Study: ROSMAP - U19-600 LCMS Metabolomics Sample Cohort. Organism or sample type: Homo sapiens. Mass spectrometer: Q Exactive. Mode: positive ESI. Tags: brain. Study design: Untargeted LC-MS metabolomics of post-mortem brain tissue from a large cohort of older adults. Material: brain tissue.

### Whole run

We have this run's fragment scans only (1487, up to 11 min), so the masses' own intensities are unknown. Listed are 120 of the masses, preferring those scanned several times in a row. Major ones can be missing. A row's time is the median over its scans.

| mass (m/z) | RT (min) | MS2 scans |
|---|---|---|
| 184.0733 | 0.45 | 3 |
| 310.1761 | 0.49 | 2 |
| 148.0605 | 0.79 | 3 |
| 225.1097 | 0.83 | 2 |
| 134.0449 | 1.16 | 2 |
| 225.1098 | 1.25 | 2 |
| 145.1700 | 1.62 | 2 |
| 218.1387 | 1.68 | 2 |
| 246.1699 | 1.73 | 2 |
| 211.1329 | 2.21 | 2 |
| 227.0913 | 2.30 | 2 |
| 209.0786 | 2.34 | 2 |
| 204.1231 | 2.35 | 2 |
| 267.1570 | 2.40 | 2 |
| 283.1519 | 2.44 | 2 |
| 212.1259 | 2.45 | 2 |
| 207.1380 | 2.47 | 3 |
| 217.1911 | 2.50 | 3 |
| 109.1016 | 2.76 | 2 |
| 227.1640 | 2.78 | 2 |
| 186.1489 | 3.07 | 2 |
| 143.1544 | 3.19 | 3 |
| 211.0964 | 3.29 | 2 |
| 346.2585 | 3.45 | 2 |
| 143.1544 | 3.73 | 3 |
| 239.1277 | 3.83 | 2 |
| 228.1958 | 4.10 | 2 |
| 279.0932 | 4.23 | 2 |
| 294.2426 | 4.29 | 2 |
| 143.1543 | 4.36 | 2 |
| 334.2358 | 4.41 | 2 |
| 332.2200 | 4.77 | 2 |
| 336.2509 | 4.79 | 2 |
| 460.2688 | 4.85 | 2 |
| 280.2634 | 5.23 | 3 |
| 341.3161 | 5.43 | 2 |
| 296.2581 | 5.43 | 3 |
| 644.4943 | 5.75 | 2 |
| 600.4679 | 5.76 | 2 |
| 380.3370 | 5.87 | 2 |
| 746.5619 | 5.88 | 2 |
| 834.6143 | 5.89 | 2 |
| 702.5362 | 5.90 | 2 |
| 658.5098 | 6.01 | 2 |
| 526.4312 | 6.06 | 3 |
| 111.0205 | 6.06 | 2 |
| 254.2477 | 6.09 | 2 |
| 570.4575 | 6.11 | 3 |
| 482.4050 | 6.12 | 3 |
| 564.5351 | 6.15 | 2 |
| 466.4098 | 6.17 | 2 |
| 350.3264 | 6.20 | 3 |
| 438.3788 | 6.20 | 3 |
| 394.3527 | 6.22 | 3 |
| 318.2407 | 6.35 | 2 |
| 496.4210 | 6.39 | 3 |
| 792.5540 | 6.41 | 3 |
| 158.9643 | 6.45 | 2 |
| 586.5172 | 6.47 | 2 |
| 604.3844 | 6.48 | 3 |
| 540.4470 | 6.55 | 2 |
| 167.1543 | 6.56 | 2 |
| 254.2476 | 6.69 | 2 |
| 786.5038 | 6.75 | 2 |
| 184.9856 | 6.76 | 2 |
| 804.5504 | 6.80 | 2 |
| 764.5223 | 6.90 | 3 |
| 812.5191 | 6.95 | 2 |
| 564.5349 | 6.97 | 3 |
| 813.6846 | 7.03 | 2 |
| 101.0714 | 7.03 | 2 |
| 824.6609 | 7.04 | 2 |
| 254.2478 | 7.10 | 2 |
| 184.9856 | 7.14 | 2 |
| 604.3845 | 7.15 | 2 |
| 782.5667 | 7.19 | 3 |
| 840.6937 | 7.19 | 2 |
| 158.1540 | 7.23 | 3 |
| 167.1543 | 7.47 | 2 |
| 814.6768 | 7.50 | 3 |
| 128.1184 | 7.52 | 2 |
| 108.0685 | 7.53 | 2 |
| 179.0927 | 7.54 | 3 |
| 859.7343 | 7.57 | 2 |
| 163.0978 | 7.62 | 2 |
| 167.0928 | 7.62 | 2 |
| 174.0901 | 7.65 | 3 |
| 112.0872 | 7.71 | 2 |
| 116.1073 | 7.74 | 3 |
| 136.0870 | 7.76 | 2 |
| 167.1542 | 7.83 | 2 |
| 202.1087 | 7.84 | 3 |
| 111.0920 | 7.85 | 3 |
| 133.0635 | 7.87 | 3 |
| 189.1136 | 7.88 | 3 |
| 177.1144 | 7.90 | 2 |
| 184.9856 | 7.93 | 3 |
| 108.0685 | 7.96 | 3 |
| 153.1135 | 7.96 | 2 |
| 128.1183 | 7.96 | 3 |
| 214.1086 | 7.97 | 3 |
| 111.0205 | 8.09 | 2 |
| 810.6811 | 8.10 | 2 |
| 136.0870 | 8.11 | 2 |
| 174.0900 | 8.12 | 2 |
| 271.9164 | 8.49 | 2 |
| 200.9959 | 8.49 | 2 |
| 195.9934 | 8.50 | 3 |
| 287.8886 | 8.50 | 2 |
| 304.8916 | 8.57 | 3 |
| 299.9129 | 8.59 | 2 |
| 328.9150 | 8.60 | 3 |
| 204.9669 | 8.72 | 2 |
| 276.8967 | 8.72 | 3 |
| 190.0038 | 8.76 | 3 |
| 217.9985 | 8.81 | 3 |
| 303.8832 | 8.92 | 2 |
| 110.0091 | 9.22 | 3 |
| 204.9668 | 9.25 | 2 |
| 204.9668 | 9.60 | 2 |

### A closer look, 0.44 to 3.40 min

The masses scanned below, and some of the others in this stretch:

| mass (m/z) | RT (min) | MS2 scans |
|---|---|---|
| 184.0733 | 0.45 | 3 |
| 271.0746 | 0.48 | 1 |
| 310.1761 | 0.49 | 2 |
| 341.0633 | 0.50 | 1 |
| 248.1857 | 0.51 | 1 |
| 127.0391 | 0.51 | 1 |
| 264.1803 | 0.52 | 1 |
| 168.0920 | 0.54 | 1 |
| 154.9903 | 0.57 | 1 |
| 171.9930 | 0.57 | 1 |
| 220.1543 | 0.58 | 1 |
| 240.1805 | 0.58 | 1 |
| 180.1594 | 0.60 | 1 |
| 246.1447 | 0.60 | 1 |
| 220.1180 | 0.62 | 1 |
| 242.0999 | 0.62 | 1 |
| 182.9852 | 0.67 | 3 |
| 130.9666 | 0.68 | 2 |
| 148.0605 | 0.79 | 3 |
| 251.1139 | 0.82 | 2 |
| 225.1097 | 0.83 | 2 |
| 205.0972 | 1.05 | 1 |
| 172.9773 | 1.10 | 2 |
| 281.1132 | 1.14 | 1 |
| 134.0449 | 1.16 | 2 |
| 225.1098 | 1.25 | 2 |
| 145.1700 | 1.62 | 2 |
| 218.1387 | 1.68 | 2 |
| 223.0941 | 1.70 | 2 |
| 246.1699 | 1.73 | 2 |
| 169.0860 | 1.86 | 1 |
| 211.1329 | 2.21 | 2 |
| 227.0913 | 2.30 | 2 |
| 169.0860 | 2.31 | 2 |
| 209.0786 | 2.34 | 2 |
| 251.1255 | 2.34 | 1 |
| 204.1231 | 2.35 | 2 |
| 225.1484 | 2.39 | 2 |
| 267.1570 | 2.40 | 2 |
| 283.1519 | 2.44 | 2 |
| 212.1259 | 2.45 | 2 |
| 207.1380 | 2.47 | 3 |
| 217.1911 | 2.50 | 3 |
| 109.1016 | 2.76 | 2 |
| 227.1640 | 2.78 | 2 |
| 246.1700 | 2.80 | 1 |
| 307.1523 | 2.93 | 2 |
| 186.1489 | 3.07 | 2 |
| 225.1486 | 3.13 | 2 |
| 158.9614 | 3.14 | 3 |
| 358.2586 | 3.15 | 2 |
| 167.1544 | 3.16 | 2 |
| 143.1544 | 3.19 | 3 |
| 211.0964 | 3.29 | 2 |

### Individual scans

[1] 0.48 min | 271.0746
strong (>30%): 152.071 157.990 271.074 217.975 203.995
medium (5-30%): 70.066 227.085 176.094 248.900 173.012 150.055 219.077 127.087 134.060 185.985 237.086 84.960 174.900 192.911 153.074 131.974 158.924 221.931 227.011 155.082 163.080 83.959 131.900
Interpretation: Likely formula C11H14N2O4S ([M+H]+, ion C11H15N2O4S+). (p = 0.73).
Peaks: 271.074 C11H15N2O4S+ (precursor); 227.085 C10H15N2O2S+ (CO2 lost); 219.077 C11H11N2O3+; 176.094 C10H12N2O+•; 155.082 C7H11N2O2+; 152.071 C8H10NO2+; 150.055 C8H8NO2+; 134.060 C8H8NO+; 127.087 C6H11N2O+; 70.066 C4H8N+
Chance of each structure for C11H14N2O4S [M+H]+: 0.22 Cc1ncc(CO)c(C2NC(C(=O)O)CS2)c1O; 0.04 Cc1ncc(CO)c(C=NC(CS)C(=O)O)c1O (in silico); 0.74 something else

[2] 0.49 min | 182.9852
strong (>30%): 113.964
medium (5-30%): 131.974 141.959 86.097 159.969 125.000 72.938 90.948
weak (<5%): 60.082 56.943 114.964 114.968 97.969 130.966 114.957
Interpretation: Reads as inorganic or metal-containing ion. (p = 0.80)

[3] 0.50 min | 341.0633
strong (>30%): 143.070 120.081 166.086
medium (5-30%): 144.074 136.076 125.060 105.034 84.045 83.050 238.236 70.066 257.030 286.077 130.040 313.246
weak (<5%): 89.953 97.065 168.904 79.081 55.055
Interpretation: Small ions: 143.070 C7H11O3+, 136.076 C8H10NO+, 130.040 C7H4N3+, 125.060 C7H9O2+, 120.081 C8H10N+. Commonly read as 120.081 (phenylalanine immonium), though other structures fit.

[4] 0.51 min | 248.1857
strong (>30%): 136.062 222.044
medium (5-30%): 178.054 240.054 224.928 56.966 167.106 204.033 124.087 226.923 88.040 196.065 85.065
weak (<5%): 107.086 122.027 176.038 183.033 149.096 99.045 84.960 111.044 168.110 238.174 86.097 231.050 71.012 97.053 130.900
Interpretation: Ion formula probably C12H26NO4+. This scan alone may not settle the call. Much of the strong signal is not assigned to this ion.

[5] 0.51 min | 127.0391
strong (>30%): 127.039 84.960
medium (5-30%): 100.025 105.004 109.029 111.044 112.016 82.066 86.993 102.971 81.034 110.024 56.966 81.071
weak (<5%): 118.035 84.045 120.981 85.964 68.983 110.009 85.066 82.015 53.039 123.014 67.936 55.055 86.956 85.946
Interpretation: Composition C6H7O3+; not identified further.

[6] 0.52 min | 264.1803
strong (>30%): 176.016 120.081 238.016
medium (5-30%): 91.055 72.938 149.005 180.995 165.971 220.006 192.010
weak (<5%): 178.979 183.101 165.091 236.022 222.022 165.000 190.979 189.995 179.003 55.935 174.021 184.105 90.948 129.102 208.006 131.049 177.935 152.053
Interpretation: Ion formula probably C12H26NO5+. This spectrum alone may not be enough to confirm it. Much of the strong signal is not assigned to this ion.

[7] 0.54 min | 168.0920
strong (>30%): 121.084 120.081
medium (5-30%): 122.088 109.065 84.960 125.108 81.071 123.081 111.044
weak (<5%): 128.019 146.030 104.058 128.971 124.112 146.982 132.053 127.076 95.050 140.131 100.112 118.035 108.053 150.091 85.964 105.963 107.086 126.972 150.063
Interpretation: Not annotated.

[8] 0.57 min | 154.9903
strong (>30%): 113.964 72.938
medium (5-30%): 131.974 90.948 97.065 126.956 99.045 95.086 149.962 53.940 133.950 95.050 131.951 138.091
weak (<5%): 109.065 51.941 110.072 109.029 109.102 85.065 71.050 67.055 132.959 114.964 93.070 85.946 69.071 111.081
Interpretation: Reads as inorganic or metal-containing ion. (p = 0.80)

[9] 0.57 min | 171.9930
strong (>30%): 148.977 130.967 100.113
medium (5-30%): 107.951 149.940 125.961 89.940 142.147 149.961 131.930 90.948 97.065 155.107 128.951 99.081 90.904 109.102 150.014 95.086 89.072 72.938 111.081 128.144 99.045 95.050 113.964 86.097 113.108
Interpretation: Reads as inorganic or metal-containing ion. (p = 0.80)

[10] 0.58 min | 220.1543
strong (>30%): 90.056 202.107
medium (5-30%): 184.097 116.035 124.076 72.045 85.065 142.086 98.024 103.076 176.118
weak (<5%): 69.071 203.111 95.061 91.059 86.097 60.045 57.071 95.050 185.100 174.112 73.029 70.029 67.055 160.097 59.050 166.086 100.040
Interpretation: Ion formula probably C10H22NO4+. This scan alone may not settle the call. (p = 0.76).
Peaks: 142.086 C7H12NO2+; 124.076 C7H10NO+; 116.035 C4H6NO3+; 103.076 C5H11O2+; 98.024 C4H4NO2+; 90.056 C3H8NO2+; 85.065 C5H9O+; 72.045 C3H6NO+; 69.071 C5H9+

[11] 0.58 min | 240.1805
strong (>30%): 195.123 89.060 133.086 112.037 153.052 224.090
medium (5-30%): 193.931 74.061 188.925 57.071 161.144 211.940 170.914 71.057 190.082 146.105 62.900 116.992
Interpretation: [M+NH4]+ of C10H22O5; best candidate, uncertain: 3,6,9,12-Tetraoxatetradecan-1-ol, CCOCCOCCOCCOCCO.

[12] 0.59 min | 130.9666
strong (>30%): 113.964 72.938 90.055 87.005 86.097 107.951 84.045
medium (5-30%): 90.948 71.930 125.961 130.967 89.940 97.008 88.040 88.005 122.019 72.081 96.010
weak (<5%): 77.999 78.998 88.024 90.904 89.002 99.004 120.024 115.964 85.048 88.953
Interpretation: Probably not a sample metabolite as such: iron adduct ion, FeC2H5NO2+. (p = 0.97)

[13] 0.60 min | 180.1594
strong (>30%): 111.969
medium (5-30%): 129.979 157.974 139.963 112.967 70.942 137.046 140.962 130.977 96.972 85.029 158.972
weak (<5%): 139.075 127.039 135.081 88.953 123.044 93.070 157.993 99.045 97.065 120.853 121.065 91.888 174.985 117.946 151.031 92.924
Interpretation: Reads as inorganic or metal-containing ion. This scan alone may not settle the call. (p = 0.78)

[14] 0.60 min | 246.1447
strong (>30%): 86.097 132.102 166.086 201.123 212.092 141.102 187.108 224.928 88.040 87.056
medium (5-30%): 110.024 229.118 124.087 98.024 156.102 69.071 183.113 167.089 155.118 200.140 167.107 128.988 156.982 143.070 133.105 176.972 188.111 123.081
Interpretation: Likely formula C10H19N3O4 ([M+H]+, ion C10H20N3O4+). (p = 0.97).
Peaks: 229.118 C10H17N2O4+ (NH3 lost); 201.123 C9H17N2O3+ (CH3NO lost); 200.140 C9H18N3O2+ (CH2O2 lost); 187.108 C8H15N2O3+ (C2H5NO lost); 183.113 C9H15N2O2+ (CH5NO2 lost); 166.086 C9H12NO2+; 156.102 C8H14NO2+ (C2H6N2O2 lost); 155.118 C8H15N2O+ (C2H5NO3 lost); 143.070 C7H11O3+; 141.102 C7H13N2O+; 132.102 C6H14NO2+; 124.087 C6H10N3+; 123.081 C8H11O+; 110.024 C5H4NO2+; 98.024 C4H4NO2+; 88.040 C3H6NO2+; 87.056 C3H7N2O+; 86.097 C5H12N+; 69.071 C5H9+
Chance of each structure for C10H19N3O4 [M+H]+: 0.12 Asn-Leu, CC(C)CC(NC(=O)C(N)CC(N)=O)C(=O)O; 0.04 Asparaginyl-Isoleucine, CCC(C)C(NC(=O)C(N)CC(N)=O)C(=O)O; 0.84 something else

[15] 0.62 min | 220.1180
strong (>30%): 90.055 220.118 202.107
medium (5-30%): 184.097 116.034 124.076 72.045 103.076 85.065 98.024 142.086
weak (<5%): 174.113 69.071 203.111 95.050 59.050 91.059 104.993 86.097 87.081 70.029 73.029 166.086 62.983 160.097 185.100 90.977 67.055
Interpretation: C9H17NO5, seen as [M+H]+. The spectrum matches pantothenic acid, CC(C)(CO)C(O)C(=O)NCCC(=O)O (MSI level 2).
Peaks: 220.118 C9H18NO5+ (precursor); 202.107 C9H16NO4+ (H2O lost); 184.097 C9H14NO3+ (2 H2O lost); 174.113 C8H16NO3+ (CH2O2 lost); 166.086 C9H12NO2+ (3 H2O lost); 160.097 C7H14NO3+ (*CNC(=O)C(O)C(C)(C)CO); 142.086 C7H12NO2+ (C2H6O3 lost); 124.076 C7H10NO+; 116.034 C4H6NO3+ (*C(=O)NCCC(=O)O); 103.076 C5H11O2+ (*C(O)C(C)(C)CO); 98.024 C4H4NO2+; 95.050 C6H7O+; 90.055 C3H8NO2+; 87.081 C5H11O+; 86.097 C5H12N+; 85.065 C5H9O+; 73.029 C3H5O2+; 72.045 C3H6NO+; 70.029 C3H4NO+; 69.071 C5H9+; 67.055 C5H7+; 59.050 C3H7O+

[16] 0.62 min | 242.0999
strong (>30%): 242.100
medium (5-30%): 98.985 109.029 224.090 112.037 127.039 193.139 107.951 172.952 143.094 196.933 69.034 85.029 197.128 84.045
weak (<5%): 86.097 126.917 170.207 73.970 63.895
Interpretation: Appears at about the same time as scan 15, and together they fit one molecule, C9H17NO5, as [M+H]+ there and [M+Na]+ here. That would make the ion C9H17NNaO5+.
Peaks: 242.100 C9H17NNaO5+ (precursor); 224.090 C9H15NNaO4+ (H2O lost); 127.039 C6H7O3+; 112.037 C3H7NNaO2+; 109.029 C6H5O2+; 86.097 C5H12N+; 85.029 C4H5O2+; 84.045 C4H6NO+; 69.034 C4H5O+

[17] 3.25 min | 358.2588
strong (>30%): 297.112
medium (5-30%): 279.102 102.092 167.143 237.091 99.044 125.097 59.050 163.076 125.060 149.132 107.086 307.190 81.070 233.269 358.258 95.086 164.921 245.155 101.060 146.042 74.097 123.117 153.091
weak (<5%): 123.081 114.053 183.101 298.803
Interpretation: Ion formula probably C19H36NO5+. This scan alone may not settle the call. Much of the strong signal is not assigned to this ion.

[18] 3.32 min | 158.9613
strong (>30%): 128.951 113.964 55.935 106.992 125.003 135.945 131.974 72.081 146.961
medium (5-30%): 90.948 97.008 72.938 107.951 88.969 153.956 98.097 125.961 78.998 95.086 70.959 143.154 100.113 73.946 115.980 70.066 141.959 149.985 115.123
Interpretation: Reads as salt cluster ion. (p = 0.80)

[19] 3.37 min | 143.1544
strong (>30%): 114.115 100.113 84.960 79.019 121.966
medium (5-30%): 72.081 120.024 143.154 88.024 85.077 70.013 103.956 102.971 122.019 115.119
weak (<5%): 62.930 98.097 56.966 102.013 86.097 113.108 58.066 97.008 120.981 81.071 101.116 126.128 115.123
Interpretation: Likely formula C8H18N2 ([M+H]+, ion C8H19N2+). (p = 0.74).
Peaks: 143.154 C8H19N2+ (precursor); 100.113 C6H14N+ (C2H5N lost); 98.097 C6H12N+ (C2H7N lost); 85.077 C4H9N2+ (C4H10 lost); 72.081 C4H10N+ (C4H9N lost)

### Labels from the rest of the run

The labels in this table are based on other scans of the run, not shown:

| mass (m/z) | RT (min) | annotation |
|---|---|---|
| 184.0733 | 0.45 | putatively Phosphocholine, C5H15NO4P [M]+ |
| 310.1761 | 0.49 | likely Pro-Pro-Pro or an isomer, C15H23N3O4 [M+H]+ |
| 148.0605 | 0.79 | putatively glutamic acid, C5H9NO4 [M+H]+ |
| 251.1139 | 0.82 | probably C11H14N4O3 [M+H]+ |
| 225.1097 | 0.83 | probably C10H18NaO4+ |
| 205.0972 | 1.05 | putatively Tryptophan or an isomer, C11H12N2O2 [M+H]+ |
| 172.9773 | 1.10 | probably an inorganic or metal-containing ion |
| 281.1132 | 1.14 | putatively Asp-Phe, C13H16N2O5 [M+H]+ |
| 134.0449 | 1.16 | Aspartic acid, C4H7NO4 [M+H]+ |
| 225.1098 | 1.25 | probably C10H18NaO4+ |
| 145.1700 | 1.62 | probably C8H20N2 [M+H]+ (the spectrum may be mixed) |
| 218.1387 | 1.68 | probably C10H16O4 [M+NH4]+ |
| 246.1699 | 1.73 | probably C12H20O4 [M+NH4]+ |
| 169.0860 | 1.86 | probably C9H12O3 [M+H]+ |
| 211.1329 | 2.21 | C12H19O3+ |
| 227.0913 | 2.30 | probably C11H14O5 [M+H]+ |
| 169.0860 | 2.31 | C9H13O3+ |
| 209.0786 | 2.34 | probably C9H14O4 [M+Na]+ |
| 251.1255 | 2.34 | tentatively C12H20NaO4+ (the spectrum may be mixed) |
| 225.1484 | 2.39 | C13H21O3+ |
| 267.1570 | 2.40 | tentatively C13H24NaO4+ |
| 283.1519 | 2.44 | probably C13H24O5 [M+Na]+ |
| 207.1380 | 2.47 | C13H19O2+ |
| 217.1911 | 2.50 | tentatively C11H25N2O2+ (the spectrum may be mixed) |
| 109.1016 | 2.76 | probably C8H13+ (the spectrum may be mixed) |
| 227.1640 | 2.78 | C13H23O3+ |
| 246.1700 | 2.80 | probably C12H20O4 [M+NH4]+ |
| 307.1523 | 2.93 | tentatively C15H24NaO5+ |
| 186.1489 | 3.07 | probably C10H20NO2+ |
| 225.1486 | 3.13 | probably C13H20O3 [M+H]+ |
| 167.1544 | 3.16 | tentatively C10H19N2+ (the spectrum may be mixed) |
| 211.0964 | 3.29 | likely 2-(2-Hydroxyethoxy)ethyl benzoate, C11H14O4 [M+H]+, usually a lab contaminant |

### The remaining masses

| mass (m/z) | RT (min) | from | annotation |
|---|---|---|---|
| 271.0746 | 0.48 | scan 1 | probably C11H14N2O4S [M+H]+ |
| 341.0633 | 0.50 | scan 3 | unknown |
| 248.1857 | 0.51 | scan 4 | tentatively C12H26NO4+ (the spectrum may be mixed) |
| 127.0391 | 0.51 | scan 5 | probably C6H7O3+ |
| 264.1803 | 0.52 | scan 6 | tentatively C12H26NO5+ (the spectrum may be mixed) |
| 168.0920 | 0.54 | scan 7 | unknown |
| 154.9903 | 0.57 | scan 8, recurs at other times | probably an inorganic or metal-containing ion (perhaps background, or a peak's tail) |
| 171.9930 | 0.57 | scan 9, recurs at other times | probably an inorganic or metal-containing ion (perhaps background, or a peak's tail) |
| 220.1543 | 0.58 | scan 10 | tentatively C10H22NO4+ |
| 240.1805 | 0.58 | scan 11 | tentatively 3,6,9,12-Tetraoxatetradecan-1-ol, C10H22O5 [M+NH4]+, usually a lab contaminant |
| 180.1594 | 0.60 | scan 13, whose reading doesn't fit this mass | unknown |
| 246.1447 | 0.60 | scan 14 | probably C10H19N3O4 [M+H]+ |
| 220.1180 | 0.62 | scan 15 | putatively pantothenic acid, C9H17NO5 [M+H]+ |
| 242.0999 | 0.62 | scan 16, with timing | probably [M+Na]+ of the molecule that gives 220.1180 (putatively pantothenic acid) |
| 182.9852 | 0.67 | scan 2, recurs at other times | probably an inorganic or metal-containing ion (perhaps background, or a peak's tail) |
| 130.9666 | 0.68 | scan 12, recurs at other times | probably an iron adduct ion (perhaps background, or a peak's tail) |
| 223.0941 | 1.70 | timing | probably [M+Na]+ of the molecule that gives 218.1387 (C10H16O4) |
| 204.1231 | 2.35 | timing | probably [M+NH4]+ of the molecule that gives 209.0786 (C9H14O4) |
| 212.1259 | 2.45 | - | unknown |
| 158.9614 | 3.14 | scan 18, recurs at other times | probably a salt cluster ion (perhaps background, or a peak's tail) |
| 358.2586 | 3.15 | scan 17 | tentatively C19H36NO5+ (the spectrum may be mixed) |
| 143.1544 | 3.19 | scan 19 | probably C8H18N2 [M+H]+ |

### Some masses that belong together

- At 0.62 min, 2 masses probably come from one molecule, putatively pantothenic acid (C9H17NO5): 220.1180 [M+H]+ and 242.0999 [M+Na]+.
- At 1.68 min, 2 masses probably come from one molecule, C10H16O4: 218.1387 [M+NH4]+ and 223.0941 [M+Na]+.
- At 2.34 min, 2 masses probably come from one molecule, C9H14O4: 209.0786 [M+Na]+ and 204.1231 [M+NH4]+.